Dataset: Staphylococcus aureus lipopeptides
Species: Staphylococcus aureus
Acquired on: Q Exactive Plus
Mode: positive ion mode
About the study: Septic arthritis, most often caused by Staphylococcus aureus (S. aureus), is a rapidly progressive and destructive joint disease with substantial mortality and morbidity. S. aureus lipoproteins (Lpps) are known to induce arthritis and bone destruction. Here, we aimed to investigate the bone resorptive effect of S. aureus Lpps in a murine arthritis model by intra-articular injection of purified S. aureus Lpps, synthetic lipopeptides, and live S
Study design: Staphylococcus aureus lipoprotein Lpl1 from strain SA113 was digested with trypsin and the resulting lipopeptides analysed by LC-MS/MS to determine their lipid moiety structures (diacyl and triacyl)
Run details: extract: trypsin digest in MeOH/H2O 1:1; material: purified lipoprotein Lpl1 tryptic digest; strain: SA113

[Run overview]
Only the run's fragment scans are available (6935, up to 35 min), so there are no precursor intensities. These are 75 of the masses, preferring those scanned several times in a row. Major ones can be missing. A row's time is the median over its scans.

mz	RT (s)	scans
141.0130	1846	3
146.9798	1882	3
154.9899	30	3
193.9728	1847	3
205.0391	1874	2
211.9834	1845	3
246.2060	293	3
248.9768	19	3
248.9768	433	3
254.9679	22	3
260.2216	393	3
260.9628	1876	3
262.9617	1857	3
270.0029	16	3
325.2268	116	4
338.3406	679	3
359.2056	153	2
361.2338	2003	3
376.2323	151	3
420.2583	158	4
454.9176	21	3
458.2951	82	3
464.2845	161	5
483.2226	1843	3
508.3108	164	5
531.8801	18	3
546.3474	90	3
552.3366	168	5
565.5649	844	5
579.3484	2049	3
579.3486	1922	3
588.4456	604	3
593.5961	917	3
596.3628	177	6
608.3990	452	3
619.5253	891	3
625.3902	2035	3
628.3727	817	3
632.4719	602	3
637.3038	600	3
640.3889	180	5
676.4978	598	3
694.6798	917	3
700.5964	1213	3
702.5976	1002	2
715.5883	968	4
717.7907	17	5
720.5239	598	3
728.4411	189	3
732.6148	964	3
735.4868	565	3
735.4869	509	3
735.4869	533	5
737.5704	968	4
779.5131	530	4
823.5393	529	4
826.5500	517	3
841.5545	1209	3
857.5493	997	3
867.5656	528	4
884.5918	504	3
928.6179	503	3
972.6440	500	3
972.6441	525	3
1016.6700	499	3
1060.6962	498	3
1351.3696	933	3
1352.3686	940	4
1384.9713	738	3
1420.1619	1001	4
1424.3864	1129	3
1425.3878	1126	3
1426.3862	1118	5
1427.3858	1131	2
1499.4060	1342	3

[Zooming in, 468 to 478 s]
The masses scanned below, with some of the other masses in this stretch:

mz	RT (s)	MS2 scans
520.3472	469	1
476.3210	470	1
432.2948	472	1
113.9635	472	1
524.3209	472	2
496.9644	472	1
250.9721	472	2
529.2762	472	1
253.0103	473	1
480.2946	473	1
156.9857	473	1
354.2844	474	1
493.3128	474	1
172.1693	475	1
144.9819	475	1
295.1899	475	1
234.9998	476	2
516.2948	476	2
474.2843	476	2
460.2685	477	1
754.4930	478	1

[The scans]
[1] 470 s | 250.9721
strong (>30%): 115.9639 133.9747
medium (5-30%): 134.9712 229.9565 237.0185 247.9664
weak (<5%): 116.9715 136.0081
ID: Likely inorganic or metal-containing ion. (p = 0.80)

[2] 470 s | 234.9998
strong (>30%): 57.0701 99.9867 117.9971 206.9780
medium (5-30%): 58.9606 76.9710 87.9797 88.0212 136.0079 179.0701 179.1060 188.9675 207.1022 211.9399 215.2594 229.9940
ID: Likely inorganic or metal-containing ion. (p = 0.80)

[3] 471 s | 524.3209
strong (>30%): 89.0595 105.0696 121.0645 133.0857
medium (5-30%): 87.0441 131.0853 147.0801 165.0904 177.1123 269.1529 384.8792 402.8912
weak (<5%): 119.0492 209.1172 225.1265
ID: Best ion formula, uncertain: C28H46NO8+. (p = 0.57).
Peaks: m/z 87.0441 C4H7O2+ | m/z 105.0696 C8H9+ | m/z 119.0492 C8H7O+ | m/z 121.0645 C8H9O+ | m/z 131.0853 C10H11+ | m/z 147.0801 C10H11O+ | m/z 165.0904 C10H13O2+ | m/z 209.1172 C12H17O3+ | m/z 225.1265 C16H17O+ | m/z 269.1529 C18H21O2+

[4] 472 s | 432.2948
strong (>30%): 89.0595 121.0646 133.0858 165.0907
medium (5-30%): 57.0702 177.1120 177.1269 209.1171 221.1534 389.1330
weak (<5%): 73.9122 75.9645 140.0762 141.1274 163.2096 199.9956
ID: Ion C22H42NO7+, likely [M+NH4]+ of C22H38O7; structure open. (p = 0.94).
Structure candidates for C22H38O7 [M+NH4]+, most likely first: CC(C)(C)c1ccc(OCCOCCOCCOCCOCCOCCO)cc1 (in silico) 0.13 | other 0.87
Peaks: m/z 57.0702 C4H9+ | m/z 89.0595 C4H9O2+ | m/z 121.0646 C8H9O+ | m/z 133.0858 C6H13O3+ | m/z 141.1274 C9H17O+ | m/z 165.0907 C10H13O2+ | m/z 177.1120 C8H17O4+ | m/z 177.1269 C12H17O+ | m/z 209.1171 C12H17O3+ | m/z 221.1534 C14H21O2+

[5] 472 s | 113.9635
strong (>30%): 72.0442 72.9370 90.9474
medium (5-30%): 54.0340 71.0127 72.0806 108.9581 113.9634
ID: Likely inorganic or metal-containing ion. (p = 0.80)

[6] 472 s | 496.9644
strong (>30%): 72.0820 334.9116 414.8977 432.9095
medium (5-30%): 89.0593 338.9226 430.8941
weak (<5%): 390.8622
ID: Likely inorganic or metal-containing ion. (p = 0.80)

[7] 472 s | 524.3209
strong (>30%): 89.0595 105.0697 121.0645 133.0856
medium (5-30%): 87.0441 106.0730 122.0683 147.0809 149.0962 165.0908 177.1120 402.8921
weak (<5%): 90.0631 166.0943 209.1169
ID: Best ion formula, uncertain: C28H46NO8+. (p = 0.57).
Peaks: m/z 87.0441 C4H7O2+ | m/z 105.0697 C8H9+ | m/z 121.0645 C8H9O+ | m/z 147.0809 C10H11O+ | m/z 149.0962 C10H13O+ | m/z 165.0908 C10H13O2+ | m/z 209.1169 C12H17O3+

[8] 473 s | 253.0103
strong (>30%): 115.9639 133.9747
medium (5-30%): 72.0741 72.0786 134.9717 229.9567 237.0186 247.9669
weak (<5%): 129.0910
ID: Likely inorganic or metal-containing ion. (p = 0.80)

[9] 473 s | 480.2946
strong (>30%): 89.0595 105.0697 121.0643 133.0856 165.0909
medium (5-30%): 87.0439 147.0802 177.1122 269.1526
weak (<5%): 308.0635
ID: Ion C26H42NO7+, likely [M+NH4]+ of C26H38O7; structure open. (p = 0.83).
Peaks: m/z 87.0439 C4H7O2+ | m/z 105.0697 C8H9+ | m/z 121.0643 C8H9O+ | m/z 147.0802 C10H11O+ | m/z 165.0909 C10H13O2+

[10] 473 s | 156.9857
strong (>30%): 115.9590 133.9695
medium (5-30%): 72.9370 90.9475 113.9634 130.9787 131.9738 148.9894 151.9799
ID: Likely inorganic or metal-containing ion. (p = 0.80)

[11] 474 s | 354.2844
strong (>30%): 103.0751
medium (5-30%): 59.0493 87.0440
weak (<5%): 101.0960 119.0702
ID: Ion C17H40NO6+, likely [M+NH4]+ of C17H36O6; structure open. (p = 0.94). Likely class: Organooxygen compounds.
Structure candidates for C17H36O6 [M+NH4]+, most likely first: CCCCOCCOCCOCOCCOCCOCCCC 0.42 | other 0.58
Peaks: m/z 59.0493 C3H7O+ | m/z 87.0440 C4H7O2+ | m/z 101.0960 C6H13O+ | m/z 103.0751 C5H11O2+ | m/z 119.0702 C5H11O3+

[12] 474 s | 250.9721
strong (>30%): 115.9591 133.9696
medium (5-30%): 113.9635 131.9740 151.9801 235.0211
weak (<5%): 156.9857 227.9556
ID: Likely inorganic or metal-containing ion. (p = 0.80)

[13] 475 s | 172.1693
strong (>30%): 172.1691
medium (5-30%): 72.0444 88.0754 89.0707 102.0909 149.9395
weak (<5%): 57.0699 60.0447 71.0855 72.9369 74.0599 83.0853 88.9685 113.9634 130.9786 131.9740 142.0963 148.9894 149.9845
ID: Ion C10H22NO+, likely [M+H]+ of C10H21NO; structure open.

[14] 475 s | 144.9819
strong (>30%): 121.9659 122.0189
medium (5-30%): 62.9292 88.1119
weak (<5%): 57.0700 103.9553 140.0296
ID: Likely inorganic or metal-containing ion. (p = 0.80)

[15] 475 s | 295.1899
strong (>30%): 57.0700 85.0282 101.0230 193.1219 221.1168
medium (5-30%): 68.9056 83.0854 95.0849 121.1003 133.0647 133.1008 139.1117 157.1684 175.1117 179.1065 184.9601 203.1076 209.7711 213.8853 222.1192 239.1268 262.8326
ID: Ion C17H27O4+, likely [M+H]+ of C17H26O4; structure open. (p = 0.86).
Peaks: m/z 57.0700 C4H9+ | m/z 83.0854 C6H11+ | m/z 85.0282 C4H5O2+ | m/z 95.0849 C7H11+ | m/z 101.0230 C4H5O3+ | m/z 121.1003 C9H13+ | m/z 133.0647 C9H9O+ | m/z 133.1008 C10H13+ | m/z 139.1117 C9H15O+ | m/z 175.1117 C12H15O+ | m/z 179.1065 C11H15O2+ | m/z 193.1219 C12H17O2+ | m/z 221.1168 C13H17O3+ (C4H10O lost) | m/z 239.1268 C13H19O4+ (C4H8 lost)

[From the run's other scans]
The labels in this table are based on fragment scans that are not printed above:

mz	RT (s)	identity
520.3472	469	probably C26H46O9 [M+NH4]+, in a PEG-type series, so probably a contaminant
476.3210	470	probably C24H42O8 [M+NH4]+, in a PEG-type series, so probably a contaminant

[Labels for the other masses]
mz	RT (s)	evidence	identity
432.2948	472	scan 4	probably C22H38O7 [M+NH4]+, in a PEG-type series, so probably a contaminant
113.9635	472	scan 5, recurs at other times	probably an inorganic or metal-containing ion (perhaps background, or a peak's tail)
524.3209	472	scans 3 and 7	tentatively C28H46NO8+, in a PEG-type series, so probably a contaminant
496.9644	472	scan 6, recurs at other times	probably an inorganic or metal-containing ion (perhaps background, or a peak's tail)
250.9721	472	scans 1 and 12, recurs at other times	probably an inorganic or metal-containing ion (perhaps background, or a peak's tail)
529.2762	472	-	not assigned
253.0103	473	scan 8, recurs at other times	probably an inorganic or metal-containing ion (perhaps background, or a peak's tail)
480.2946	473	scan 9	probably C26H38O7 [M+NH4]+, in a PEG-type series, so probably a contaminant
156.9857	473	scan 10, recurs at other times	probably an inorganic or metal-containing ion (perhaps background, or a peak's tail)
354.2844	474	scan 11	probably C17H36O6 [M+NH4]+
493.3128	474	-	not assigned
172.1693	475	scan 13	probably C10H21NO [M+H]+
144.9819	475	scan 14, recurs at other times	probably an inorganic or metal-containing ion (perhaps background, or a peak's tail)
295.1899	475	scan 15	probably C17H26O4 [M+H]+
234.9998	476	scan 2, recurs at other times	probably an inorganic or metal-containing ion (perhaps background, or a peak's tail)
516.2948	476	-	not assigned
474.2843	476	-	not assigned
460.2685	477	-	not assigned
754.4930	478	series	probably an ethoxylated polymer, in a series with steps of C2H4O